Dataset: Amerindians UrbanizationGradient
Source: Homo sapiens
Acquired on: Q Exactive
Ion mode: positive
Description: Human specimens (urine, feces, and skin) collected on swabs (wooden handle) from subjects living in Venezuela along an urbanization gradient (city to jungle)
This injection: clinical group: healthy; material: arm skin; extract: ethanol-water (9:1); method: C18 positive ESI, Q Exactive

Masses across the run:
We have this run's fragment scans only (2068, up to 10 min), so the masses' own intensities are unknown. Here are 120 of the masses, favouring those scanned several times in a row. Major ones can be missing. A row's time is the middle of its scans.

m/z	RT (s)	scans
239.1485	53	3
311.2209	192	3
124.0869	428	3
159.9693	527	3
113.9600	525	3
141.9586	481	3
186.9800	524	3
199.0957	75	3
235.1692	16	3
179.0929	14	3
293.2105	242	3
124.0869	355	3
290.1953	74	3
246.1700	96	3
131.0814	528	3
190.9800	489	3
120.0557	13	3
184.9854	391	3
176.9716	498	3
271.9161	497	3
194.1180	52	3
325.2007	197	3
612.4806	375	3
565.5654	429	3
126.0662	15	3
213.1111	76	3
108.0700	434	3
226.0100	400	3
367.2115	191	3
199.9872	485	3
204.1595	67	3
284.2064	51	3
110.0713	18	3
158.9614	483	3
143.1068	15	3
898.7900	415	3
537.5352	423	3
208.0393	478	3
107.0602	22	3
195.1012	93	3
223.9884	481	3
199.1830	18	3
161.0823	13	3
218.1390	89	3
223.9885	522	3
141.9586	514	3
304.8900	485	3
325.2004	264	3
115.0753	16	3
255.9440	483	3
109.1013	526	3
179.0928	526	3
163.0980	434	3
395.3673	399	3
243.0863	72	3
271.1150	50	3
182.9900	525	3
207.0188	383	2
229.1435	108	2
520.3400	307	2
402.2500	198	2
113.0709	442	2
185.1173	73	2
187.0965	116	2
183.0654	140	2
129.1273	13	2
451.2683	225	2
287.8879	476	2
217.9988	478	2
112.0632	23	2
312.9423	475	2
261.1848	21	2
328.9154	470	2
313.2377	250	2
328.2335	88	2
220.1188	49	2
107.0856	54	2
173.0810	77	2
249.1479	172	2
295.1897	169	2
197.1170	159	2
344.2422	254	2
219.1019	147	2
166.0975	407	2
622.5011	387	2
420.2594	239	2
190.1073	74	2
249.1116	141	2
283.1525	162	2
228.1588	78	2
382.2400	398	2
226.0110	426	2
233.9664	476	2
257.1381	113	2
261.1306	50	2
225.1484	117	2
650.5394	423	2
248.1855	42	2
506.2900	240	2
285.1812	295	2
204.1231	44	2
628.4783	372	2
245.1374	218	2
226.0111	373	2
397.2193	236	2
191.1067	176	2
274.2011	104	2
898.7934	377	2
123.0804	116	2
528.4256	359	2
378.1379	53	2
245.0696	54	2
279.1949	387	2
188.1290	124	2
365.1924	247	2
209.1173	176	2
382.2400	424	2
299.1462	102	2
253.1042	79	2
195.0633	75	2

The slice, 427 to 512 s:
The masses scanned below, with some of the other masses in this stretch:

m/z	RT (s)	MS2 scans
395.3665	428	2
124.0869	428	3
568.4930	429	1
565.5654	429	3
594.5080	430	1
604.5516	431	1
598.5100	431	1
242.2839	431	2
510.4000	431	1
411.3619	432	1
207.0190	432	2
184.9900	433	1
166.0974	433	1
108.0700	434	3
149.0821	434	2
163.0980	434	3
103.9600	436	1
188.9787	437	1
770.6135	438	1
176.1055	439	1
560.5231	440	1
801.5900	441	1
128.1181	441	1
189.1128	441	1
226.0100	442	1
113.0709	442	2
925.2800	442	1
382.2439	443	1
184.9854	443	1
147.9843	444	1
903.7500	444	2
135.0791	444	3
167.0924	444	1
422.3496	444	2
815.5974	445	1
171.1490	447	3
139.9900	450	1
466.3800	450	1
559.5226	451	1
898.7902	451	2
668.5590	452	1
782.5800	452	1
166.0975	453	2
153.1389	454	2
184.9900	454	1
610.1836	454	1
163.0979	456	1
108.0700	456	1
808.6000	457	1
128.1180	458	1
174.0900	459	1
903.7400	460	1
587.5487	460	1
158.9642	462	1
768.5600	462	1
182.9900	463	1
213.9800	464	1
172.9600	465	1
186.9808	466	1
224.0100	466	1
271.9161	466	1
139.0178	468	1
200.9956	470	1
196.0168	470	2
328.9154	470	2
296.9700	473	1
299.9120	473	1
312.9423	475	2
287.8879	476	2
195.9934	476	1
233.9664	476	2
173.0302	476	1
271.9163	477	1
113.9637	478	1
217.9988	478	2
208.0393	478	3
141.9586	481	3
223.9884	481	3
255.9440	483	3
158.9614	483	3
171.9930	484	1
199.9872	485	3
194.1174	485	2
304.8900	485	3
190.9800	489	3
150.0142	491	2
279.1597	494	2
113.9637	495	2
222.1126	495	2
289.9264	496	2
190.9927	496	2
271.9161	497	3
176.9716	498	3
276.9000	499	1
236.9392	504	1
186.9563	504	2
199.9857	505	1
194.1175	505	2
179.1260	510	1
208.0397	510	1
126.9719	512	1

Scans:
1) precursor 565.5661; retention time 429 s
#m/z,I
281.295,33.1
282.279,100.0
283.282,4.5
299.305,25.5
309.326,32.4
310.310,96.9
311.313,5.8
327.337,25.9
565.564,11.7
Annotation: [M+H]+ of C36H72N2O2; probably N-[2-(hexadecanoylamino)ethyl]octadecanamide, CCCCCCCCCCCCCCCCCC(=O)NCCNC(=O)CCCCCCCCCCCCCCC or a near isomer. Confidence 0.73. Class: Fatty Acyls.
Assigned peaks:
281.295 C18H37N2+
282.279 C18H36NO+
299.305 C18H39N2O+
309.326 C20H41N2+
310.310 C20H40NO+
327.337 C20H43N2O+
565.564 C36H73N2O2+ precursor

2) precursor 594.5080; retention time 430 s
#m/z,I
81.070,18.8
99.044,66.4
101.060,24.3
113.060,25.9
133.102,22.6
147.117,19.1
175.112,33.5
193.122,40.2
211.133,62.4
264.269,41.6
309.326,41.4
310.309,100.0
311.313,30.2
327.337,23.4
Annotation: Tentative composition C36H68NO5+. A better scan would help confirm this. Confidence 0.72.
Assigned peaks:
81.070 C6H9+
99.044 C5H7O2+
101.060 C5H9O2+
113.060 C6H9O2+
147.117 C11H15+
175.112 C12H15O+
193.122 C12H17O2+
211.133 C12H19O3+
264.269 C18H34N+
310.309 C20H40NO+

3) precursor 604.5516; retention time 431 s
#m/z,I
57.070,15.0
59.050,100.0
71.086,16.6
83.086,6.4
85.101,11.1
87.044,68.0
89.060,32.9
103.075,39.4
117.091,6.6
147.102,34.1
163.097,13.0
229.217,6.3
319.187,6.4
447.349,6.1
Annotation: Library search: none. Formula candidates: C35H74NO6+ 0.61. If right, neutral C35H70O6, [M+NH4]+. Assuming C35H74NO6+: fragments: 229.217 C14H29O2+, 163.097 C7H15O4+, 147.102 C7H15O3+, 117.091 C6H13O2+, 103.075 C5H11O2+, 87.044 C4H7O2+, 85.101 C6H13+, 83.086 C6H11+, 71.086 C5H11+, 59.050 C3H7O+, 57.070 C4H9+.

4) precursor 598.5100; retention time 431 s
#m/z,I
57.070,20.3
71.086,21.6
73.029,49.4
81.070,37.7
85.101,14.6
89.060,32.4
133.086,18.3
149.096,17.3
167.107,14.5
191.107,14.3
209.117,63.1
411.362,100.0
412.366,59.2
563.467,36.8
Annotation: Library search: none. No formula scored well. By mass alone: 89.060 C4H9O2+, 85.101 C6H13+, 81.070 C6H9+, 73.029 C3H5O2+, 71.086 C5H11+, 57.070 C4H9+.

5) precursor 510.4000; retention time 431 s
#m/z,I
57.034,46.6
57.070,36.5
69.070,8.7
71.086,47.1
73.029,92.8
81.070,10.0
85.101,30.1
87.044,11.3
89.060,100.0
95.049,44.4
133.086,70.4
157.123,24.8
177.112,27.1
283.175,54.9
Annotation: Ion C26H56NO8+, likely [M+NH4]+ of C26H52O8; structure open. Confidence 0.89.
Assigned peaks:
57.034 C3H5O+
57.070 C4H9+
69.070 C5H9+
71.086 C5H11+
73.029 C3H5O2+
81.070 C6H9+
85.101 C6H13+
87.044 C4H7O2+
89.060 C4H9O2+
95.049 C6H7O+
157.123 C9H17O2+
177.112 C8H17O4+
283.175 C12H27O7+

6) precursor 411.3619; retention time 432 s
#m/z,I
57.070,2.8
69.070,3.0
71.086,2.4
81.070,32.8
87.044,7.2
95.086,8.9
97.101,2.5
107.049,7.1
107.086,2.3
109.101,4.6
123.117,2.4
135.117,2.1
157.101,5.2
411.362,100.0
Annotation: Ion C29H47O+, likely [M+H]+ of C29H46O; structure open. Confidence 0.80. Class: Steroids and steroid derivatives.
Ranked candidates:
Stigmasta-3,5-dien-7-one, CCC(CCC(C)C1CCC2C3C(=O)C=C4C=CCCC4(C)C3CCC12C)C(C)C as [M+H]+: 0.32
CCC(CCC(C)C1CCC2C3C(=O)C=C4CC(O)CCC4(C)C3CCC12C)C(C)C as [M+H-H2O]+: 0.06
Stigmasta-4,6-dien-3-one, CCC(CCC(C)C1CCC2C3C=CC4=CC(=O)CCC4(C)C3CCC12C)C(C)C as [M+H]+: 0.04
not listed: 0.58
Assigned peaks:
57.070 C4H9+
69.070 C5H9+
71.086 C5H11+
81.070 C6H9+
95.086 C7H11+
97.101 C7H13+
107.049 C7H7O+
107.086 C8H11+
109.101 C8H13+
123.117 C9H15+
135.117 C10H15+
157.101 C12H13+
411.362 C29H47O+ precursor

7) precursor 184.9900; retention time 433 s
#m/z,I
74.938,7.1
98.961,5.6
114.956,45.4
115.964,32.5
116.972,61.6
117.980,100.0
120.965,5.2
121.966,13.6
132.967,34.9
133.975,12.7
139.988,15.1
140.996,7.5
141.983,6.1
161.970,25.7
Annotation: Likely inorganic or metal-containing ion. Confidence 0.80.

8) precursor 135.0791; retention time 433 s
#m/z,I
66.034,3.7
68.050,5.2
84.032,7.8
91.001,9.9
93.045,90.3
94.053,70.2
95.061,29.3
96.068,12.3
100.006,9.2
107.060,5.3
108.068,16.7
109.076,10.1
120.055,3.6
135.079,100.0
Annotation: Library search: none. No formula scored well. Precursor loses HCN to 108.068. By mass alone: 107.060 C6H7N2+, 95.061 C5H7N2+, 93.045 C5H5N2+, 68.050 C4H6N+.

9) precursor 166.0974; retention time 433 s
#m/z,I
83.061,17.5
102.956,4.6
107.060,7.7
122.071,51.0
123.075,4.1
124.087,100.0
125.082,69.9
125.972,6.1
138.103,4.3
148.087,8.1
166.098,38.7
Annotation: Ion C8H12N3O+, likely [M+H]+ of C8H11N3O; structure open. Confidence 0.88.
Ranked candidates for C8H11N3O [M+H]+:
N-[(2-methylpyrimidin-4-yl)methyl]acetamide, CC(=O)NCc1ccnc(C)n1: 0.05
CC(=O)Cc1cnc(C)nc1N (in silico): 0.05
Cc1ncc(CCC=O)c(N)n1 (in silico): 0.03
not listed: 0.87
Assigned peaks:
83.061 C4H7N2+ (loss of C4H5NO)
107.060 C6H7N2+ (loss of C2H5NO)
122.071 C6H8N3+ (loss of C2H4O)
124.087 C6H10N3+ (loss of C2H2O)
138.103 C7H12N3+ (loss of CO)
148.087 C8H10N3+ (loss of H2O)
166.098 C8H12N3O+ precursor

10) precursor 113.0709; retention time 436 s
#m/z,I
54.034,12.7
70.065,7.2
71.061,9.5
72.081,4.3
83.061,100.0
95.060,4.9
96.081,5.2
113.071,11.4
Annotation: Ion C5H9N2O+, likely [M+H]+ of C5H8N2O; structure open. Confidence 0.77.
Assigned peaks:
54.034 C3H4N+ (loss of C2H5NO)
70.065 C4H8N+ (loss of HNCO)
71.061 C3H7N2+ (loss of C2H2O)
83.061 C4H7N2+ (loss of CH2O)
95.060 C5H7N2+ (loss of H2O)
113.071 C5H9N2O+ precursor

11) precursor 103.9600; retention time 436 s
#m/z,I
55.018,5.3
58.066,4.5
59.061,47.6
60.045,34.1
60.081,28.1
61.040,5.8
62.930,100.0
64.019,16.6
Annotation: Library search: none. No formula scored well.

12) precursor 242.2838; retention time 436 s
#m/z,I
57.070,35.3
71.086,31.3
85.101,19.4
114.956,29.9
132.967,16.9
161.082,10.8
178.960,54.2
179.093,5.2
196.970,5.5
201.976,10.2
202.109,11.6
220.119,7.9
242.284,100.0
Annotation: Ion formula C16H36N+; adduct and structure open. Possibly formed in the source.

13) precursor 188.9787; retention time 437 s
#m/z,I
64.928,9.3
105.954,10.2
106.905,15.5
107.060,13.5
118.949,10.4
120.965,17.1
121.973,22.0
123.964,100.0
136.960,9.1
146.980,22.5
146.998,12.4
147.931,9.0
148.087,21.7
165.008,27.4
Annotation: Likely inorganic or metal-containing ion. Confidence 0.80.

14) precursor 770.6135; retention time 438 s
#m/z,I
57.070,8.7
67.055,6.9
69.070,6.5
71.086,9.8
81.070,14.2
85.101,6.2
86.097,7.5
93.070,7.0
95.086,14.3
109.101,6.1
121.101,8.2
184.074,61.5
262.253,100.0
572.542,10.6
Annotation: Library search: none. No formula scored well. By mass alone: 109.101 C8H13+, 95.086 C7H11+, 93.070 C7H9+, 86.097 C5H12N+, 85.101 C6H13+, 81.070 C6H9+, 71.086 C5H11+, 69.070 C5H9+, 67.055 C5H7+, 57.070 C4H9+.

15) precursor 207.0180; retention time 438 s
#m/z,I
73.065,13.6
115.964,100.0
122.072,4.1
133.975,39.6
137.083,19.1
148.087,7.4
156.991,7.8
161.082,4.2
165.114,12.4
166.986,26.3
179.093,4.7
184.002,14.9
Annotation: Likely inorganic or metal-containing ion. A better scan would help confirm this. Confidence 0.78.

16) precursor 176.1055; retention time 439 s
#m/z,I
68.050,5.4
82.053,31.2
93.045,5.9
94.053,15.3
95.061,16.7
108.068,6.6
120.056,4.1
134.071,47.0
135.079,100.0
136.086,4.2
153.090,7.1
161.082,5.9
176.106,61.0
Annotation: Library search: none. No formula scored well. By mass alone: 68.050 C4H6N+.

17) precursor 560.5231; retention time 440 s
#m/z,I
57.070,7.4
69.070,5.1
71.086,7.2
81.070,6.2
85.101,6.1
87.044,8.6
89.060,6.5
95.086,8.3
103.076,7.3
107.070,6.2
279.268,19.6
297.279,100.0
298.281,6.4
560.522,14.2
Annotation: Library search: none. Formula candidates: C33H70NO5+ 0.49. By mass alone: 107.070 C4H11O3+, 103.076 C5H11O2+, 95.086 C7H11+, 89.060 C4H9O2+, 87.044 C4H7O2+, 85.101 C6H13+, 81.070 C6H9+, 71.086 C5H11+, 69.070 C5H9+, 57.070 C4H9+.

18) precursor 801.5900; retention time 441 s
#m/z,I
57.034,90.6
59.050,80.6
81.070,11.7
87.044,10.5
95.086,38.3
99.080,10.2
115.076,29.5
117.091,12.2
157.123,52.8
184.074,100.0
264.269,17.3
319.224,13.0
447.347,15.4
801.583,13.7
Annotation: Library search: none. No formula scored well. By mass alone: 157.123 C9H17O2+, 117.091 C6H13O2+, 95.086 C7H11+, 87.044 C4H7O2+, 81.070 C6H9+, 59.050 C3H7O+, 57.034 C3H5O+.

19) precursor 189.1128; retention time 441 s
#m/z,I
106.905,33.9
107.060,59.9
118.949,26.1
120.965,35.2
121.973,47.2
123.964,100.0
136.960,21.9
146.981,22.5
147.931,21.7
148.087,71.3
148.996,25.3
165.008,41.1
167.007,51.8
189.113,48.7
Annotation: Tentative composition C10H13N4+. The call may need more than this one scan. Some main peaks are unassigned, so the spectrum may be mixed.

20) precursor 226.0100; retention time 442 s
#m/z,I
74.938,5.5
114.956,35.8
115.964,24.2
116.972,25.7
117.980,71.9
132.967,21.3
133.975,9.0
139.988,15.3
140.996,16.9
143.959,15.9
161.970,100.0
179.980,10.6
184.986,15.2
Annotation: Likely inorganic or metal-containing ion. Confidence 0.80.

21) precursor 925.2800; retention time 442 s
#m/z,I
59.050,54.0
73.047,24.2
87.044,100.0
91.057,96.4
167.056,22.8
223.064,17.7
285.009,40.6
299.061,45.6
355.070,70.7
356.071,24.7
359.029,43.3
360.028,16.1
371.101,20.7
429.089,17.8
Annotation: Likely siloxane background ion. Confidence 0.95.

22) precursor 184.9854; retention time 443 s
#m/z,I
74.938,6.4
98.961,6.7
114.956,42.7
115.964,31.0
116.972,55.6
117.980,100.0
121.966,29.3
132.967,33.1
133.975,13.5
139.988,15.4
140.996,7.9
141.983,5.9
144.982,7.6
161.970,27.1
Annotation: Likely inorganic or metal-containing ion. Confidence 0.80.

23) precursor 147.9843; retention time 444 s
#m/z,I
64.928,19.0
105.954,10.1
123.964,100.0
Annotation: Likely inorganic or metal-containing ion. Confidence 0.80.

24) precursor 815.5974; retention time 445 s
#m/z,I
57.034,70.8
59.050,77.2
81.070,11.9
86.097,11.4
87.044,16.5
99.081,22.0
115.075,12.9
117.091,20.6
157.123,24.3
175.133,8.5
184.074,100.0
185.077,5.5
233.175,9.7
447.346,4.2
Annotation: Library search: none. No formula scored well. By mass alone: 87.044 C4H7O2+, 86.097 C5H12N+, 81.070 C6H9+, 59.050 C3H7O+, 57.034 C3H5O+.

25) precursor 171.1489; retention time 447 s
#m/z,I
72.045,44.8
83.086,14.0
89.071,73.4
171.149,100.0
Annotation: Ion C9H19N2O+, likely [M+H]+ of C9H18N2O; structure open. Confidence 0.90.
Ranked candidates for C9H18N2O [M+H]+:
3-Cyclohexyl-1,1-dimethylurea, CN(C)C(=O)NC1CCCCC1: 0.28
not listed: 0.72
Assigned peaks:
72.045 C3H6NO+ (loss of C6H13N)
83.086 C6H11+ (loss of C3H8N2O)
89.071 C3H9N2O+ (loss of C6H10)
171.149 C9H19N2O+ precursor

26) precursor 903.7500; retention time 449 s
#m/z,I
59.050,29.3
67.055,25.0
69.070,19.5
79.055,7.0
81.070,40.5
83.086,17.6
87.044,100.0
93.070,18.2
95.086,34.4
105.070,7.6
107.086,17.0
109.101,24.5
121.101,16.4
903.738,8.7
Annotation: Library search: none. No formula scored well. By mass alone: 109.101 C8H13+, 107.086 C8H11+, 105.070 C8H9+, 95.086 C7H11+, 93.070 C7H9+, 87.044 C4H7O2+, 83.086 C6H11+, 81.070 C6H9+, 79.055 C6H7+, 69.070 C5H9+, 67.055 C5H7+, 59.050 C3H7O+.

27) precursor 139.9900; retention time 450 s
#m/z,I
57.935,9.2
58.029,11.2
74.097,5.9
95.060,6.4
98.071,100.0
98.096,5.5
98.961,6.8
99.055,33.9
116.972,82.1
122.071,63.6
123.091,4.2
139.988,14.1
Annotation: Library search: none. No formula scored well.

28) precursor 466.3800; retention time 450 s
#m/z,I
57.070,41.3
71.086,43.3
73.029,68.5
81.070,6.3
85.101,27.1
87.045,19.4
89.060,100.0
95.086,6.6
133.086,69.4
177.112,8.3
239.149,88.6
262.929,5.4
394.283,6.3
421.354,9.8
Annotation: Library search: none. No formula scored well. By mass alone: 95.086 C7H11+, 89.060 C4H9O2+, 87.045 C4H7O2+, 85.101 C6H13+, 81.070 C6H9+, 73.029 C3H5O2+, 71.086 C5H11+, 57.070 C4H9+.

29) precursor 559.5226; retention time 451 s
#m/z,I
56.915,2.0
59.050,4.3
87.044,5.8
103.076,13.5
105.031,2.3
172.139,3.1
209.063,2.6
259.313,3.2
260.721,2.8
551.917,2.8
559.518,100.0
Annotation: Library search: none. No formula scored well. By mass alone: 87.044 C4H7O2+, 59.050 C3H7O+.

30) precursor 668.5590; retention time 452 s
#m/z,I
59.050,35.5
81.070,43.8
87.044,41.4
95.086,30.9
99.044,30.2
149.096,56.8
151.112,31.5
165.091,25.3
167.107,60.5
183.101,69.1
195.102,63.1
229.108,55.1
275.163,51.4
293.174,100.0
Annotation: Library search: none. Formula candidates: C43H74NO4+ 0.39. By mass alone: 149.096 C10H13O+, 95.086 C7H11+, 87.044 C4H7O2+, 81.070 C6H9+, 59.050 C3H7O+.

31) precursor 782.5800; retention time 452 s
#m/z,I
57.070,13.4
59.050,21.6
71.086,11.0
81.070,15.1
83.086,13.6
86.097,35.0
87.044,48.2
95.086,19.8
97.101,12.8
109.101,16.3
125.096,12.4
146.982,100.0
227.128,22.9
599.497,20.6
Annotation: Tentative composition C41H82N3NaO7P+. This ion alone may not settle the call. Confidence 0.55.
Assigned peaks:
57.070 C4H9+
59.050 C3H7O+
71.086 C5H11+
81.070 C6H9+
83.086 C6H11+
86.097 C5H12N+
87.044 C4H7O2+
95.086 C7H11+
97.101 C7H13+
109.101 C8H13+
146.982 C2H5NaO4P+

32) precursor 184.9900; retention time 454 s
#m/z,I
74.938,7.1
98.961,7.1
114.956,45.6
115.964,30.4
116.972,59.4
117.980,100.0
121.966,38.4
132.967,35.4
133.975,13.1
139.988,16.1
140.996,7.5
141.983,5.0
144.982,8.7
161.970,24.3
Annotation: Likely inorganic or metal-containing ion. Confidence 0.80.

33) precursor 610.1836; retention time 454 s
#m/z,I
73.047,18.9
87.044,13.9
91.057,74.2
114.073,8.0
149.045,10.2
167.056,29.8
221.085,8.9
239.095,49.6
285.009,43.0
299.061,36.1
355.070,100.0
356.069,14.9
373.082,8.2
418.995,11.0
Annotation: Likely siloxane background ion. Confidence 0.95.

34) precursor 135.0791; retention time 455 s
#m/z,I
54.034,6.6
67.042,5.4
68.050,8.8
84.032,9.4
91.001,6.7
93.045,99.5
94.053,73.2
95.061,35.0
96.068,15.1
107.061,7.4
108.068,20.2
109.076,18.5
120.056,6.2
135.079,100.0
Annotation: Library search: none. No formula scored well. Precursor loses HCN to 108.068. By mass alone: 95.061 C5H7N2+, 93.045 C5H5N2+, 68.050 C4H6N+.

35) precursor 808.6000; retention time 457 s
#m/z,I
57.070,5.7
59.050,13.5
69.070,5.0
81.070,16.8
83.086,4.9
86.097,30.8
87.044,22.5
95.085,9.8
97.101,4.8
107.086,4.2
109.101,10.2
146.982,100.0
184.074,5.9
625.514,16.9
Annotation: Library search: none. No formula scored well. By mass alone: 109.101 C8H13+, 95.085 C7H11+, 87.044 C4H7O2+, 86.097 C5H12N+, 81.070 C6H9+, 59.050 C3H7O+, 57.070 C4H9+.

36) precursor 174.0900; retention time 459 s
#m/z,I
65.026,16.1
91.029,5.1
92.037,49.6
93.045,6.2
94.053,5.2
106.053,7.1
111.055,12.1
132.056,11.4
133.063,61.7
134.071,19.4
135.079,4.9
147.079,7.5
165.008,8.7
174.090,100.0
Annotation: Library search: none. No formula scored well. Precursor loses HCN to 147.079.

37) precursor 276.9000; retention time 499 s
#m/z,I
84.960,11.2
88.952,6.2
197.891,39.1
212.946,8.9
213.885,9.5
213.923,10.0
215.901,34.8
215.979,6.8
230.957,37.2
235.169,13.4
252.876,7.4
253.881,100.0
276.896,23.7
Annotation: Likely inorganic or metal-containing ion. Confidence 0.80.

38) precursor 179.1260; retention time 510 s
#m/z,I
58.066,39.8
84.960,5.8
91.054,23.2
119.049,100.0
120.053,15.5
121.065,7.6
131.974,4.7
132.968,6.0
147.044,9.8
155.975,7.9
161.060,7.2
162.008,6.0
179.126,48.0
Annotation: Ion formula C11H16NO+; adduct and structure open. The selected precursor is its M+1 isotope peak. Confidence 0.98.

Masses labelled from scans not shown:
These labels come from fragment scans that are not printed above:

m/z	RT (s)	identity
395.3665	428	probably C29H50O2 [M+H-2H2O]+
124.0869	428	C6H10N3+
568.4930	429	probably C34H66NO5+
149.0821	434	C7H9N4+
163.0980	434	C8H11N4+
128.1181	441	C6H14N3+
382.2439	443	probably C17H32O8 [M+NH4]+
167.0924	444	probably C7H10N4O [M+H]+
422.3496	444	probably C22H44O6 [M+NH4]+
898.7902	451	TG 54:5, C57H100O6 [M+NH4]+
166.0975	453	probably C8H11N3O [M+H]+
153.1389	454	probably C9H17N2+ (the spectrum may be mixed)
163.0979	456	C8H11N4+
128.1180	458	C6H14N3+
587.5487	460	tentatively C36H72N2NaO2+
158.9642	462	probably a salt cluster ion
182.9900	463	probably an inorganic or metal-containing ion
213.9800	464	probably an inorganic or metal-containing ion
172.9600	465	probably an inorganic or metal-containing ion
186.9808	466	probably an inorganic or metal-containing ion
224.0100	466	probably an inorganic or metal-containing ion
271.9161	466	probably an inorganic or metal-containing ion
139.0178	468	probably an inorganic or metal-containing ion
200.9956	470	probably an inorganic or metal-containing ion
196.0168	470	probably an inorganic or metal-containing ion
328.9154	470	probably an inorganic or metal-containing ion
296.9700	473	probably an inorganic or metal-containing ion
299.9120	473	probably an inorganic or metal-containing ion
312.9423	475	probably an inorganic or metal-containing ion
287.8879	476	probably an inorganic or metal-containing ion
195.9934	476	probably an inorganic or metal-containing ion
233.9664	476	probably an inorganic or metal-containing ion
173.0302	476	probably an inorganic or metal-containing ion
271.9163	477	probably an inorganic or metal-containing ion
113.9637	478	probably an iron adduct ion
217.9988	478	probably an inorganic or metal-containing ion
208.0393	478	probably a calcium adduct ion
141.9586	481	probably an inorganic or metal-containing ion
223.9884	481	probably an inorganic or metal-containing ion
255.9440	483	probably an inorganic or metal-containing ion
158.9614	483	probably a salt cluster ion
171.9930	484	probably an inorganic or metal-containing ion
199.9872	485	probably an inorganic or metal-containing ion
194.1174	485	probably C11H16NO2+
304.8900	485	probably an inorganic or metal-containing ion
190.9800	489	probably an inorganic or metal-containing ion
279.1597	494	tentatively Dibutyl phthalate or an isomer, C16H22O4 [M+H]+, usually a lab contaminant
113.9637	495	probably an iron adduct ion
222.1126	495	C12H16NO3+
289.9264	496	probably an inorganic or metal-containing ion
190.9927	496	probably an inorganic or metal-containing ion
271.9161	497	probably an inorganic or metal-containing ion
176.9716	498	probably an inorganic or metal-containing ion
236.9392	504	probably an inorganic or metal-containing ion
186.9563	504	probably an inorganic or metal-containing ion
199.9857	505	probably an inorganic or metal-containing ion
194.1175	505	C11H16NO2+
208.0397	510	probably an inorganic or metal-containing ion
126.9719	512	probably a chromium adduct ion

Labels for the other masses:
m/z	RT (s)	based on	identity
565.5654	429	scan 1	likely N-[2-(hexadecanoylamino)ethyl]octadecanamide or an isomer, C36H72N2O2 [M+H]+, usually a lab contaminant
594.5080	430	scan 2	tentatively C36H68NO5+
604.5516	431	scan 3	unassigned
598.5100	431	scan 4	unassigned
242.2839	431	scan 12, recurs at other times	probably C16H36N+ (perhaps background, or a peak's tail)
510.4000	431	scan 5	probably C26H52O8 [M+NH4]+
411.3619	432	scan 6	probably C29H46O [M+H]+
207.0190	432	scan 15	probably an inorganic or metal-containing ion
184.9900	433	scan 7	probably an inorganic or metal-containing ion
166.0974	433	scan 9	probably C8H11N3O [M+H]+
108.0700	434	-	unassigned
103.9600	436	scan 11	unassigned
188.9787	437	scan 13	probably an inorganic or metal-containing ion
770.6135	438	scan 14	unassigned
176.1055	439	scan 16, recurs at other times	unassigned (perhaps background, or a peak's tail)
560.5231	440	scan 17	unassigned
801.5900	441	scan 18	unassigned
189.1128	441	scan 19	tentatively C10H13N4+ (the spectrum may be mixed)
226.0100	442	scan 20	probably an inorganic or metal-containing ion
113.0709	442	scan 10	probably C5H8N2O [M+H]+
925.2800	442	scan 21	probably a siloxane background ion
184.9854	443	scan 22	probably an inorganic or metal-containing ion
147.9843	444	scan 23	probably an inorganic or metal-containing ion
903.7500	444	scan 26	unassigned
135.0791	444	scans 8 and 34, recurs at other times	unassigned (perhaps background, or a peak's tail)
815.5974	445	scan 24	unassigned
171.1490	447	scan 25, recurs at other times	probably C9H18N2O [M+H]+ (perhaps background, or a peak's tail)
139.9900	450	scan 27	unassigned
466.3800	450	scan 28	unassigned
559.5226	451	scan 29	unassigned
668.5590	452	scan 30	unassigned
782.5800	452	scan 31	tentatively C41H82N3NaO7P+
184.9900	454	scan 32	probably an inorganic or metal-containing ion
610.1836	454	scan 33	probably a siloxane background ion
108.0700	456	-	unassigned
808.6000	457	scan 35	unassigned
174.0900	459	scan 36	unassigned
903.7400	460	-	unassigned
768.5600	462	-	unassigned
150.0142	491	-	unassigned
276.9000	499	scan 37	probably an inorganic or metal-containing ion
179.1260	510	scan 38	perhaps an isotope peak of C11H16NO+